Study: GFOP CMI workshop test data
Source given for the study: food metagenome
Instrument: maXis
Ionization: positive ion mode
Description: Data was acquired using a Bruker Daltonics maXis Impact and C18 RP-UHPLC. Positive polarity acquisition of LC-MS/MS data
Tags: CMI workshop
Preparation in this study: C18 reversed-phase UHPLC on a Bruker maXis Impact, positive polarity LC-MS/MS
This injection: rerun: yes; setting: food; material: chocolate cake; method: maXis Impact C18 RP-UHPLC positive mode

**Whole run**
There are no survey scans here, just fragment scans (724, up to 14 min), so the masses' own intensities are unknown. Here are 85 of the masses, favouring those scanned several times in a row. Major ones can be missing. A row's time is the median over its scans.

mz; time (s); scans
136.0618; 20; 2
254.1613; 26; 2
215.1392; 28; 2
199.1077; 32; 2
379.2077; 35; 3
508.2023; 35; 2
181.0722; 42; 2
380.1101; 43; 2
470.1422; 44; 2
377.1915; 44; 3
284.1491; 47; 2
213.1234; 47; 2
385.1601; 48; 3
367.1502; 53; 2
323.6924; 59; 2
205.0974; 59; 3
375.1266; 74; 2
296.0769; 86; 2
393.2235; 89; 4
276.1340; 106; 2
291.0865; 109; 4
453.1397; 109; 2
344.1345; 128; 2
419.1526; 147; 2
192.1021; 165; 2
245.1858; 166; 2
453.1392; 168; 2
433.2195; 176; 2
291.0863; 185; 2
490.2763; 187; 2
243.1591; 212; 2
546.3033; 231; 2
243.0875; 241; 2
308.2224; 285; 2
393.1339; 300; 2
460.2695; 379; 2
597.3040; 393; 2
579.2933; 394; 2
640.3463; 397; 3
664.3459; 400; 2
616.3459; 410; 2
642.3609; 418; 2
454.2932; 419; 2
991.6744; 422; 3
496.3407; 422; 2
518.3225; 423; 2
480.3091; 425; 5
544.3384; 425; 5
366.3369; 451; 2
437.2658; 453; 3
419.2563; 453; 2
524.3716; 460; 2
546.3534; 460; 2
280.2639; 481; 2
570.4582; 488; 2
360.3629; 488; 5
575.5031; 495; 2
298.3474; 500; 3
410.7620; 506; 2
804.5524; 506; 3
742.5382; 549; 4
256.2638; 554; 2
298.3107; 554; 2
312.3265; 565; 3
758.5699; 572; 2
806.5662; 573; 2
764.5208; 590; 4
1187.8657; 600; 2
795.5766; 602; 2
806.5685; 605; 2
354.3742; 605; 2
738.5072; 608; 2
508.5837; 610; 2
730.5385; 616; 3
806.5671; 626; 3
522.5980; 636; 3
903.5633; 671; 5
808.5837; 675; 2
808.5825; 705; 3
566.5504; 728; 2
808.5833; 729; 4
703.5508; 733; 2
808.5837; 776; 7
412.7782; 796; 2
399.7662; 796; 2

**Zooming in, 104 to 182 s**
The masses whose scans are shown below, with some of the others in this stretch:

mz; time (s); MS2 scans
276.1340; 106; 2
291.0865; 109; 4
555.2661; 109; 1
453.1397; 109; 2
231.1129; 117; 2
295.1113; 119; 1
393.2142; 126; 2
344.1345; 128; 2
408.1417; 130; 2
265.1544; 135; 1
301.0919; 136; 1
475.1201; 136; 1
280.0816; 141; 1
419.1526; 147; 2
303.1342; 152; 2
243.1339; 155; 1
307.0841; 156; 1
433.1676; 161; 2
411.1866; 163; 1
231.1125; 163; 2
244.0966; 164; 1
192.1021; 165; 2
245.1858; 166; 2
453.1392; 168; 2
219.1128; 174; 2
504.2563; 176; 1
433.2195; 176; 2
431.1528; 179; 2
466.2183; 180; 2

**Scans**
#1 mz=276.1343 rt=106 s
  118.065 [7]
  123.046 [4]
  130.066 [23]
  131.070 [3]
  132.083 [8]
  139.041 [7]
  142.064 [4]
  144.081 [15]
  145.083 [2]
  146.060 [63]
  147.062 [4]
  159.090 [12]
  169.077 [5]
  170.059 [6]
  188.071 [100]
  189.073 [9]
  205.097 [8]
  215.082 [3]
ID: Likely Alanyl-tryptophan, CC(N)C(=O)NC(Cc1c[nH]c2ccccc12)C(=O)O or a close isomer (C14H17N3O3, [M+H]+). Class: Carboxylic acids and derivatives.
Fragment ions: m/z 205.097 C11H13N2O2+ loss of C3H5NO; m/z 188.071 C11H10NO2+ loss of C3H8N2O; m/z 169.077 C11H9N2+ loss of C3H9NO3; m/z 146.060 C9H8NO+ loss of C5H10N2O2; m/z 144.081 C10H10N+ loss of C4H8N2O3; m/z 130.066 C9H8N+ loss of C5H10N2O3; m/z 118.065 C8H8N+ loss of C6H10N2O3

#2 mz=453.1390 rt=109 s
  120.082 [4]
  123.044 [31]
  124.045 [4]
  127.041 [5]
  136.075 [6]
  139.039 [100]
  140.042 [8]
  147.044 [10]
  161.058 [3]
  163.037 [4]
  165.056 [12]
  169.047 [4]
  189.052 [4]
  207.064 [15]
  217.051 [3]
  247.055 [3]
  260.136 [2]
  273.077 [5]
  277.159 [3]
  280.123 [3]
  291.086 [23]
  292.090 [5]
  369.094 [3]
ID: Tentatively Catechin 7-O-glucopyranoside, OCC1OC(Oc2cc(O)c3c(c2)OC(c2ccc(O)c(O)c2)C(O)C3)C(O)C(O)C1O or a related isomer (C21H24O11, [M+H]+). Class: Flavonoids.
Candidates for C21H24O11 [M+H]+, with the chance of each: Catechin 7-O-glucopyranoside, OCC1OC(Oc2cc(O)c3c(c2)OC(c2ccc(O)c(O)c2)C(O)C3)C(O)C(O)C1O 0.31; Catechin-5-O-glucoside, OCC1OC(Oc2cc(O)cc3c2CC(O)C(c2ccc(O)c(O)c2)O3)C(O)C(O)C1O 0.17; Catechin 4'-O-glucopyranoside, OCC1OC(Oc2ccc(C3Oc4cc(O)cc(O)c4CC3O)cc2O)C(O)C(O)C1O 0.07; Catechin 3'-glucoside, OCC1OC(Oc2cc(C3Oc4cc(O)cc(O)c4CC3O)ccc2O)C(O)C(O)C1O 0.05; not listed 0.40
Fragment ions: m/z 291.086 C15H15O6+ loss of C6H10O5; m/z 273.077 C15H13O5+ loss of C6H12O6; m/z 147.044 C9H7O2+; m/z 139.039 C7H7O3+; m/z 123.044 C7H7O2+

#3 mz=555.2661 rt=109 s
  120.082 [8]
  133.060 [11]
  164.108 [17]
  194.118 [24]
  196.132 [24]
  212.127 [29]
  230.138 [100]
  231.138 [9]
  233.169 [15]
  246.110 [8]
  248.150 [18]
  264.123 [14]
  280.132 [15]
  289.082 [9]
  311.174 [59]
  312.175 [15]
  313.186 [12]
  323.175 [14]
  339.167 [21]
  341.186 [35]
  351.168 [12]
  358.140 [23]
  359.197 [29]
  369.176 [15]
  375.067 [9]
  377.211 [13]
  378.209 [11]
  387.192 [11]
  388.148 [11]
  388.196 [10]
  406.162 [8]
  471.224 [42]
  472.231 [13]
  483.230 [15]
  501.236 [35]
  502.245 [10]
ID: Neutral losses: 3 H2O to 501.236. By mass alone: 164.108 C10H14NO+.

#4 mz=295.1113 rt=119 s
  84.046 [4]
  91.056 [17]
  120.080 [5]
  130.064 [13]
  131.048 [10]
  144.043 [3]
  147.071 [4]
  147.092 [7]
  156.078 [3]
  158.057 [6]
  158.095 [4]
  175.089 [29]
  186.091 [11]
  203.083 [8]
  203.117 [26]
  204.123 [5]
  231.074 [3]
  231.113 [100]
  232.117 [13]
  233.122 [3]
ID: By mass alone: 147.092 C9H11N2+. Formula candidates: C14H19N2O3S+ 0.08.

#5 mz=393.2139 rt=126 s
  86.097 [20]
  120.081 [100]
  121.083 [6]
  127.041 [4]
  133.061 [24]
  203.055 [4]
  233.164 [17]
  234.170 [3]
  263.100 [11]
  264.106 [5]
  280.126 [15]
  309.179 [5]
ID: Tentatively Leu-Phe-Asn, CC(C)CC(N)C(=O)NC(Cc1ccccc1)C(=O)NC(CC(N)=O)C(=O)O or a related isomer (C19H28N4O5, [M+H]+). Class: Polypeptides.
Candidates for C19H28N4O5 [M+H]+, with the chance of each: Leu-Phe-Asn, CC(C)CC(N)C(=O)NC(Cc1ccccc1)C(=O)NC(CC(N)=O)C(=O)O 0.07; Ile-Phe-Asn, CCC(C)C(N)C(=O)NC(Cc1ccccc1)C(=O)NC(CC(N)=O)C(=O)O 0.04; not listed 0.89
Fragment ions: m/z 233.164 C14H21N2O+ loss of C5H8N2O4; m/z 133.061 C4H9N2O3+; m/z 120.081 C8H10N+; m/z 86.097 C5H12N+

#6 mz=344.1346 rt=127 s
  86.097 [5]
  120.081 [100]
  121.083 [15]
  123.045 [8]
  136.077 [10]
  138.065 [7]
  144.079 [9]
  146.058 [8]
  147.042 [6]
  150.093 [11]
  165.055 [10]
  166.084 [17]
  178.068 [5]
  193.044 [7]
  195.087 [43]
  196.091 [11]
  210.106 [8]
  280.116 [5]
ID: Ion formula probably C15H22NO8+. A better scan would help confirm this.
Fragment ions: m/z 195.087 C7H15O6+ loss of C8H7NO2; m/z 165.055 C9H9O3+ loss of C6H13NO5

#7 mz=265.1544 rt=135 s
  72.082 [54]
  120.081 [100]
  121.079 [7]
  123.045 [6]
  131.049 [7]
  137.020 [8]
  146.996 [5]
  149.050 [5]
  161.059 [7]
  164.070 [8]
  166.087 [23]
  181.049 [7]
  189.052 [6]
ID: Ion C14H21N2O3+, likely [M+H]+ of C14H20N2O3; structure open. Class: Carboxylic acids and derivatives.
Candidates for C14H20N2O3 [M+H]+, with the chance of each: Valylphenylalanine, CC(C)C(N)C(=O)NC(Cc1ccccc1)C(=O)O 0.10; not listed 0.90
Fragment ions: m/z 166.087 C9H12NO2+ loss of C5H9NO; m/z 164.070 C9H10NO2+ loss of C5H11NO; m/z 161.059 C10H9O2+ loss of C4H12N2O; m/z 131.049 C9H7O+ loss of C5H14N2O2; m/z 123.045 C7H7O2+ loss of C7H14N2O; m/z 120.081 C8H10N+ loss of C6H11NO3; m/z 72.082 C4H10N+ loss of C10H11NO3

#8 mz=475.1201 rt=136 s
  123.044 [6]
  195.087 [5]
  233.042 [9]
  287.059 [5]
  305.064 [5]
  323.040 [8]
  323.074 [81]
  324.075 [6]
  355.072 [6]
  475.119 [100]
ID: Ion formula probably C21H24NaO11+. A better scan would help confirm this.
Candidates for C21H24O11 [M+Na]+, with the chance of each: Catechin 7-O-glucopyranoside, OCC1OC(Oc2cc(O)c3c(c2)OC(c2ccc(O)c(O)c2)C(O)C3)C(O)C(O)C1O 0.14; Catechin-5-O-glucoside, OCC1OC(Oc2cc(O)cc3c2CC(O)C(c2ccc(O)c(O)c2)O3)C(O)C(O)C1O 0.06; Catechin 3-O-glucose, OCC1OC(OC2Cc3c(O)cc(O)cc3OC2c2ccc(O)c(O)c2)C(O)C(O)C1O 0.03; not listed 0.77
Fragment ions: m/z 475.119 C21H24NaO11+ precursor; m/z 323.074 C13H16NaO8+ loss of C8H8O3; m/z 323.040 C14H11O9+ loss of C7H13NaO2; m/z 305.064 C13H14NaO7+ loss of C8H10O4; m/z 233.042 C10H10NaO5+; m/z 195.087 C7H15O6+; m/z 123.044 C7H7O2+

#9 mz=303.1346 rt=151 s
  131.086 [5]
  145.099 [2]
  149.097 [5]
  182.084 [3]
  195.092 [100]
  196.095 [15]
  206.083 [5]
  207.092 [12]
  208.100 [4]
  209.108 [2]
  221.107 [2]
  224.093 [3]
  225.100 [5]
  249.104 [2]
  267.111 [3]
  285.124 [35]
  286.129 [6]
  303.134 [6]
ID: Tentatively Aspergillspin B, OCC(O)C(O)CC(O)c1nccc2c1[nH]c1ccccc12 (C16H18N2O4, [M+H]+). Class: Harmala alkaloids.
Candidates for C16H18N2O4 [M+H]+, with the chance of each: Aspergillspin B, OCC(O)C(O)CC(O)c1nccc2c1[nH]c1ccccc12 0.62; not listed 0.38
Fragment ions: m/z 303.134 C16H19N2O4+ precursor; m/z 285.124 C16H17N2O3+ loss of H2O; m/z 207.092 C14H11N2+; m/z 195.092 C13H11N2+ loss of C3H8O4; m/z 149.097 C10H13O+ loss of C6H6N2O3; m/z 131.086 C10H11+ loss of C6H8N2O4

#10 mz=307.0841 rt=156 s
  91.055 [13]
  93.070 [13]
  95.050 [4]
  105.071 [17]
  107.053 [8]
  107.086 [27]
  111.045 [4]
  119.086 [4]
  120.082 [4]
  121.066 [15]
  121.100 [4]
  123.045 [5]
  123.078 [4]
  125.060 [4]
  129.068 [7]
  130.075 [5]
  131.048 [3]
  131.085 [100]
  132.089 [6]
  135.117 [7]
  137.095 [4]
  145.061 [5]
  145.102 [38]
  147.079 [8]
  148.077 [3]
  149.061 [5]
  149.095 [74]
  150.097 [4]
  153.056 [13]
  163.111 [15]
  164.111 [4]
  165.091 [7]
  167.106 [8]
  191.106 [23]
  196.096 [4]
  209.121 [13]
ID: Ion formula probably C12H19O7S+. This spectrum alone may not be enough to confirm it.
Candidates for C12H18O7S [M+H]+, with the chance of each: Sulfo jasmonate, O=C(O)CC1CCC(=O)C1CC=CCCOS(=O)(=O)O 0.13; not listed 0.87
Fragment ions: m/z 165.091 C10H13O2+ loss of C2H6O5S; m/z 163.111 C11H15O+ loss of CH4O6S; m/z 149.095 C10H13O+ loss of C2H6O6S; m/z 145.102 C11H13+; m/z 135.117 C10H15+ loss of C2H4O7S; m/z 131.085 C10H11+; m/z 125.060 C7H9O2+ loss of C5H10O5S; m/z 121.100 C9H13+ loss of C3H6O7S; m/z 119.086 C9H11+ loss of C3H8O7S; m/z 107.086 C8H11+ loss of C4H8O7S; m/z 107.053 C4H11OS+; m/z 93.070 C7H9+; m/z 91.055 C7H7+

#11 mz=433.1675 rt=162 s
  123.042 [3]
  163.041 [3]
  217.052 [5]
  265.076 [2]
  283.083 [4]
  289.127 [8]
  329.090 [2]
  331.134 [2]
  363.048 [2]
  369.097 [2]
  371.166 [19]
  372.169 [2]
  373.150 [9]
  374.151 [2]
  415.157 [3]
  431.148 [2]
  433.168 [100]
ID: Ion formula C17H30NaO11+; adduct and structure open. This ion alone may not settle the call.

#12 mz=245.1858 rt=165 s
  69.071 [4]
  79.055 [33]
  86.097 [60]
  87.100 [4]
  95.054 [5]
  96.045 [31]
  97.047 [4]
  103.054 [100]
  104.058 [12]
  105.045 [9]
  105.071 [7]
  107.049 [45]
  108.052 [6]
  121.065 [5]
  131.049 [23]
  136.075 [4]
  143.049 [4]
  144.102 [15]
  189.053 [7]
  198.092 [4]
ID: Formula candidates: C12H25N2O3+ 0.65. Top candidate: [M+H]+ of C12H24N2O3. Assuming C12H25N2O3+: fragment formulas: 144.102 C7H14NO2+, 131.049 C9H7O+, 121.065 C8H9O+, 107.049 C7H7O+, 105.045 C6H5N2+, 103.054 C8H7+, 96.045 C5H6NO+, 86.097 C5H12N+, 79.055 C6H7+.

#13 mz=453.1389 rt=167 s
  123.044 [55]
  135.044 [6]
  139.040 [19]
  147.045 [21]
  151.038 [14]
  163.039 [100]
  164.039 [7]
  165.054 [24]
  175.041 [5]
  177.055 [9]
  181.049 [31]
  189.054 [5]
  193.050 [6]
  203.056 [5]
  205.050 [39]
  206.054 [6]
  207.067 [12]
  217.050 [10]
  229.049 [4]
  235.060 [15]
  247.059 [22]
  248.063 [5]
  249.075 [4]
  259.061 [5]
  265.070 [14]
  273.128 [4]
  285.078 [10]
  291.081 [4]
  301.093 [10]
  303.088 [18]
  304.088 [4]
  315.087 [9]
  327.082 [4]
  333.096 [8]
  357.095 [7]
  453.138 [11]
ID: Tentatively Catechin 6-C-glucoside, OCC1OC(c2c(O)cc3c(c2O)CC(O)C(c2ccc(O)c(O)c2)O3)C(O)C(O)C1O or a related isomer (C21H24O11, [M+H]+). Class: Flavonoids.
Candidates for C21H24O11 [M+H]+, with the chance of each: Catechin 6-C-glucoside, OCC1OC(c2c(O)cc3c(c2O)CC(O)C(c2ccc(O)c(O)c2)O3)C(O)C(O)C1O 0.24; epicatechin 8-C-beta-D-glucopyranoside, OCC1OC(c2c(O)cc(O)c3c2OC(c2ccc(O)c(O)c2)C(O)C3)C(O)C(O)C1O 0.05; not listed 0.71
Fragment ions: m/z 453.138 C21H25O11+ precursor; m/z 315.087 C17H15O6+ loss of C4H10O5; m/z 303.088 C16H15O6+ loss of C5H10O5; m/z 301.093 C13H17O8+ loss of C8H8O3; m/z 273.128 C20H17O+; m/z 265.070 C13H13O6+ loss of C8H12O5; m/z 259.061 C14H11O5+ loss of C7H14O6; m/z 235.060 C12H11O5+; m/z 229.049 C13H9O4+; m/z 217.050 C12H9O4+; m/z 205.050 C11H9O4+; m/z 193.050 C10H9O4+; m/z 181.049 C9H9O4+; m/z 177.055 C10H9O3+; m/z 163.039 C9H7O3+; m/z 151.038 C8H7O3+; m/z 139.040 C7H7O3+; m/z 135.044 C8H7O2+; m/z 123.044 C7H7O2+

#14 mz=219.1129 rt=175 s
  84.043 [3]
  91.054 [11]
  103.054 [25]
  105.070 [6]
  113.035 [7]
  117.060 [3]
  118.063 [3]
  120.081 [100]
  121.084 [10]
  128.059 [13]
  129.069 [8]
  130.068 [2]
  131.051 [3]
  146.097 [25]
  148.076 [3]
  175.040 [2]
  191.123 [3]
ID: Ion C12H15N2O2+, likely [M+H]+ of C12H14N2O2; structure open. Class: Carboxylic acids and derivatives.
Candidates for C12H14N2O2 [M+H]+, with the chance of each: Cyclo(L-Phe-Ala), CC1NC(=O)C(Cc2ccccc2)NC1=O 0.45; not listed 0.55
Fragment ions: m/z 146.097 C10H12N+ loss of C2H3NO2; m/z 120.081 C8H10N+ loss of C4H5NO2; m/z 113.035 C4H5N2O2+ loss of C8H10; m/z 105.070 C8H9+ loss of C4H6N2O2; m/z 103.054 C8H7+ loss of C4H8N2O2; m/z 91.054 C7H7+ loss of C5H8N2O2

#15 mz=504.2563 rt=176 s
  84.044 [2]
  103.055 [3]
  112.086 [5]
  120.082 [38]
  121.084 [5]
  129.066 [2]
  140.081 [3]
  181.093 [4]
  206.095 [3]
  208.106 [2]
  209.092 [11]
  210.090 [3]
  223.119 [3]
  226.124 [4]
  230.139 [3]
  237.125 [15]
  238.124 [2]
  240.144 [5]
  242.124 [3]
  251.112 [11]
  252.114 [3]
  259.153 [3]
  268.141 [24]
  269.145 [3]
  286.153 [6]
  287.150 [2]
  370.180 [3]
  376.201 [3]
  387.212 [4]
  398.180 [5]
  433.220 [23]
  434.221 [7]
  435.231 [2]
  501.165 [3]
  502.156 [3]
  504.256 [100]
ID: Ion C23H34N7O6+, likely [M+H]+ of C23H33N7O6; structure open. Class: Polypeptides.
Candidates for C23H33N7O6 [M+H]+, with the chance of each: CC(NC(=O)C(Cc1ccccc1)NC(=O)C(CCCNC(=N)N)NC(=O)C1CCC(=O)N1)C(=O)O (in silico) 0.18; not listed 0.82
Fragment ions: m/z 504.256 C23H34N7O6+ precursor; m/z 433.220 C20H29N6O5+ loss of C3H5NO; m/z 398.180 C15H24N7O6+ loss of C8H10; m/z 387.212 C16H29N5O6+•; m/z 268.141 C11H18N5O3+; m/z 259.153 C13H23O5+; m/z 242.124 C9H16N5O3+; m/z 240.144 C9H22NO6+; m/z 238.124 C16H16NO+; m/z 237.125 C15H15N3+•; m/z 223.119 C10H15N4O2+; m/z 209.092 C10H13N2O3+; m/z 181.093 C4H13N4O4+; m/z 129.066 C5H9N2O2+; m/z 120.082 C8H10N+; m/z 84.044 C4H6NO+

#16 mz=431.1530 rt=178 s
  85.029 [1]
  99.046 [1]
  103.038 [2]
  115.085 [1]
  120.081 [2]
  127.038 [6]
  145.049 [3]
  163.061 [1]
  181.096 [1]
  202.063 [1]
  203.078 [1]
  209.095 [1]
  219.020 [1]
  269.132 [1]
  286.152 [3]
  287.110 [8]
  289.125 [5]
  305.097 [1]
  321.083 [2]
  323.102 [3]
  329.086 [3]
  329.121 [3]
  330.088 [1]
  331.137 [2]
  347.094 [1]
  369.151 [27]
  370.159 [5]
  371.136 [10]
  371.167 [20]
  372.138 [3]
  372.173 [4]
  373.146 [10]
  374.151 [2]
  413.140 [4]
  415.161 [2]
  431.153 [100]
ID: Ion C17H28NaO11+, likely [M+Na]+ of C17H28O11; structure open. Class: Saccharolipids.
Fragment ions: m/z 431.153 C17H28NaO11+ precursor; m/z 373.146 C15H26NaO9+ loss of C2H2O2; m/z 369.151 C16H26NaO8+ loss of CH2O3; m/z 331.137 C13H24NaO8+ loss of C4H4O3; m/z 329.121 C13H22NaO8+ loss of C4H6O3; m/z 289.125 C11H22NaO7+ loss of C6H6O4; m/z 287.110 C11H20NaO7+ loss of C6H8O4; m/z 145.049 C6H9O4+; m/z 127.038 C6H7O3+; m/z 103.038 C4H7O3+; m/z 85.029 C4H5O2+

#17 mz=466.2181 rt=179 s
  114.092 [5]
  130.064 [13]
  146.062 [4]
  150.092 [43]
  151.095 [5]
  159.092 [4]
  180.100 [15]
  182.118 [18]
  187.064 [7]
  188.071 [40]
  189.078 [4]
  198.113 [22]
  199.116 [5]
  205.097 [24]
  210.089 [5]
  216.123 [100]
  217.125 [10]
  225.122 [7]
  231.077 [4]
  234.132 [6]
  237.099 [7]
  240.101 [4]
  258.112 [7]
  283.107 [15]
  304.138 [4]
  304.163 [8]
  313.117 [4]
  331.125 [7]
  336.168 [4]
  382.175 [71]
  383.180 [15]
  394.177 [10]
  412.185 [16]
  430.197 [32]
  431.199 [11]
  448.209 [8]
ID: Ion C22H32N3O8+, likely [M+H]+ of C22H31N3O8; structure open. Class: Carboxylic acids and derivatives.
Candidates for C22H31N3O8 [M+H]+, with the chance of each: CC(C)C(NCC(=O)C(O)C(O)C(O)CO)C(=O)NC(Cc1c[nH]c2ccccc12)C(=O)O (in silico) 0.12; CC(C)C(NCC1(O)OC(CO)C(O)C1O)C(=O)NC(Cc1c[nH]c2ccccc12)C(=O)O (in silico) 0.07; not listed 0.81
Fragment ions: m/z 448.209 C22H30N3O7+ loss of H2O; m/z 430.197 C22H28N3O6+ loss of 2 H2O; m/z 412.185 C22H26N3O5+ loss of 3 H2O; m/z 394.177 C22H24N3O4+; m/z 382.175 C21H24N3O4+; m/z 258.112 C15H16NO3+; m/z 240.101 C15H14NO2+; m/z 216.123 C10H18NO4+; m/z 205.097 C11H13N2O2+; m/z 198.113 C10H16NO3+; m/z 188.071 C11H10NO2+; m/z 182.118 C10H16NO2+; m/z 159.092 C10H11N2+; m/z 150.092 C9H12NO+; m/z 114.092 C6H12NO+

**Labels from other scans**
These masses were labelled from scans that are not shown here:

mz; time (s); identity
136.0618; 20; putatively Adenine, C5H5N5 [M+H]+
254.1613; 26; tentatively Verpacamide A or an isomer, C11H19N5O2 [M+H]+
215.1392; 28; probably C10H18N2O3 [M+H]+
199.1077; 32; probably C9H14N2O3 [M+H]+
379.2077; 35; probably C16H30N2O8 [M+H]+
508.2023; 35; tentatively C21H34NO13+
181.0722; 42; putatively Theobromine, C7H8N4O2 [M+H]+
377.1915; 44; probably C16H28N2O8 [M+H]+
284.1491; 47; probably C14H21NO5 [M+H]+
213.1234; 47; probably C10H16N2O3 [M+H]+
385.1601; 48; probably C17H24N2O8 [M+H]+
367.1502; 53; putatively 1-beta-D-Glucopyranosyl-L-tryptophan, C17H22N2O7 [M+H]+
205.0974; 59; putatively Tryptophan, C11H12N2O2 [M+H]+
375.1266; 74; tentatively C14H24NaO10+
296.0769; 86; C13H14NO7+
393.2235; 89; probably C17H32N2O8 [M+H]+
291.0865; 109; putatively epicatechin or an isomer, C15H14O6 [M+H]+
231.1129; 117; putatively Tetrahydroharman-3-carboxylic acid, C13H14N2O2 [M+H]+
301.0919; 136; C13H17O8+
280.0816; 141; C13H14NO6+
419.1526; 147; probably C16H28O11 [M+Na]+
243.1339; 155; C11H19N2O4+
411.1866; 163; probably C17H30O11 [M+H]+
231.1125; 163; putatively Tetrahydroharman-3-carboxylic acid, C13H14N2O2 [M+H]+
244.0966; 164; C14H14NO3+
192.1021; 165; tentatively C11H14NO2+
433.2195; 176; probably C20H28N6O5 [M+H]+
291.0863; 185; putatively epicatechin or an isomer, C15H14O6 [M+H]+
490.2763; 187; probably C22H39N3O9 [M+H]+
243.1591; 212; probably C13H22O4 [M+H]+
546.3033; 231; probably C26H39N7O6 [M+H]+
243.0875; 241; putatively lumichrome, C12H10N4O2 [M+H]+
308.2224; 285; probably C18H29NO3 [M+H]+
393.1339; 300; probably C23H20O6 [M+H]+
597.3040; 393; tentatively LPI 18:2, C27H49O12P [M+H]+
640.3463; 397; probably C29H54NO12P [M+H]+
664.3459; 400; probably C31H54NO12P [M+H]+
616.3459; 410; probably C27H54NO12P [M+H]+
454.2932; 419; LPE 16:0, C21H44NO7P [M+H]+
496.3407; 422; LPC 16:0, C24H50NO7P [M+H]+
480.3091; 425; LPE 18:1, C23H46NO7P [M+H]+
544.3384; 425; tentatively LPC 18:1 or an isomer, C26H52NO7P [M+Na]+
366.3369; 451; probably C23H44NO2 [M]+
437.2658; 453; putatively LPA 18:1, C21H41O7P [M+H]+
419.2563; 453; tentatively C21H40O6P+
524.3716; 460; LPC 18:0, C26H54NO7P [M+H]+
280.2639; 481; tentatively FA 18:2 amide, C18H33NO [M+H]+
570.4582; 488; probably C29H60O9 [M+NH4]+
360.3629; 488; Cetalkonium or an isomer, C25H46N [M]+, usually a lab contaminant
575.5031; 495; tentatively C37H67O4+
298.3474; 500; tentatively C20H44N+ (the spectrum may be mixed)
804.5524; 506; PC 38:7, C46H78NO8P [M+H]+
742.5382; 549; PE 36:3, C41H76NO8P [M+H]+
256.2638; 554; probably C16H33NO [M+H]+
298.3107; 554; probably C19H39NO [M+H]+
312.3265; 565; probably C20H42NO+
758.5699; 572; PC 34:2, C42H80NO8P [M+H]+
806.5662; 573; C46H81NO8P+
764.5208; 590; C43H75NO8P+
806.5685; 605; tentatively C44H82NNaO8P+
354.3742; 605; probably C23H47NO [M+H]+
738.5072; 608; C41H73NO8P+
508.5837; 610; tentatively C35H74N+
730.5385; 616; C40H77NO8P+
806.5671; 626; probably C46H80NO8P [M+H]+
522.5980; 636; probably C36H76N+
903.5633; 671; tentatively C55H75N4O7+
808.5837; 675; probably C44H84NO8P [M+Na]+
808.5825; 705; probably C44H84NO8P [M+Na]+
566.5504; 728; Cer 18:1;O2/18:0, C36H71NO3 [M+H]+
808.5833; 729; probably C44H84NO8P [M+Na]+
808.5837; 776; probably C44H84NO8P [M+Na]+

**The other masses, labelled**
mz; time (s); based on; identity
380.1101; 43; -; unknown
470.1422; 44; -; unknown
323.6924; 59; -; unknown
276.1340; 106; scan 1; likely Alanyl-tryptophan or an isomer, C14H17N3O3 [M+H]+
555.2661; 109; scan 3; unknown
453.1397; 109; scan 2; tentatively Catechin 7-O-glucopyranoside or an isomer, C21H24O11 [M+H]+
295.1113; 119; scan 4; unknown
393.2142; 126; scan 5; tentatively Leu-Phe-Asn or an isomer, C19H28N4O5 [M+H]+
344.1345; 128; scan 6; tentatively C15H22NO8+
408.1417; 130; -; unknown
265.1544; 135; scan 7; probably C14H20N2O3 [M+H]+
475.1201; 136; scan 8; tentatively C21H24NaO11+
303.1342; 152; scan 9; tentatively Aspergillspin B, C16H18N2O4 [M+H]+
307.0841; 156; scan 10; tentatively C12H19O7S+
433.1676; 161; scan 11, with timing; probably [M+Na]+ of the molecule that gives 411.1866 (C17H30O11)
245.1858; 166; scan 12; unknown
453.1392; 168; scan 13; tentatively Catechin 6-C-glucoside or an isomer, C21H24O11 [M+H]+
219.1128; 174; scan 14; probably C12H14N2O2 [M+H]+
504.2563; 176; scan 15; probably C23H33N7O6 [M+H]+
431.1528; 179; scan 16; probably C17H28O11 [M+Na]+
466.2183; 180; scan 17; probably C22H31N3O8 [M+H]+
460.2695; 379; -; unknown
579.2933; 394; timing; probably [M+H-H2O]+ of the molecule that gives 597.3040 (tentatively LPI 18:2)
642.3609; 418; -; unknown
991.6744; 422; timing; probably [2M+H]+ of the molecule that gives 496.3407 (LPC 16:0)
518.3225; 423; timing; probably [M+Na]+ of the molecule that gives 496.3407 (LPC 16:0)
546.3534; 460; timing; probably [M+Na]+ of the molecule that gives 524.3716 (LPC 18:0)
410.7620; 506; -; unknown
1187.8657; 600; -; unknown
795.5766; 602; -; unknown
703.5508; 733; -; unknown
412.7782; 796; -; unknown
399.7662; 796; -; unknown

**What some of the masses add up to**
- At 163 s, 2 masses probably come from one molecule, C17H30O11: 411.1866 [M+H]+ and 433.1676 [M+Na]+.
- At 393 s, 2 masses probably come from one molecule, tentatively LPI 18:2 (C27H49O12P): 597.3040 [M+H]+ and 579.2933 [M+H-H2O]+.
- At 422 s, 3 masses probably come from one molecule, LPC 16:0 (C24H50NO7P): 496.3407 [M+H]+, 518.3225 [M+Na]+ and 991.6744 [2M+H]+.
- At 460 s, 2 masses probably come from one molecule, LPC 18:0 (C26H54NO7P): 524.3716 [M+H]+ and 546.3534 [M+Na]+.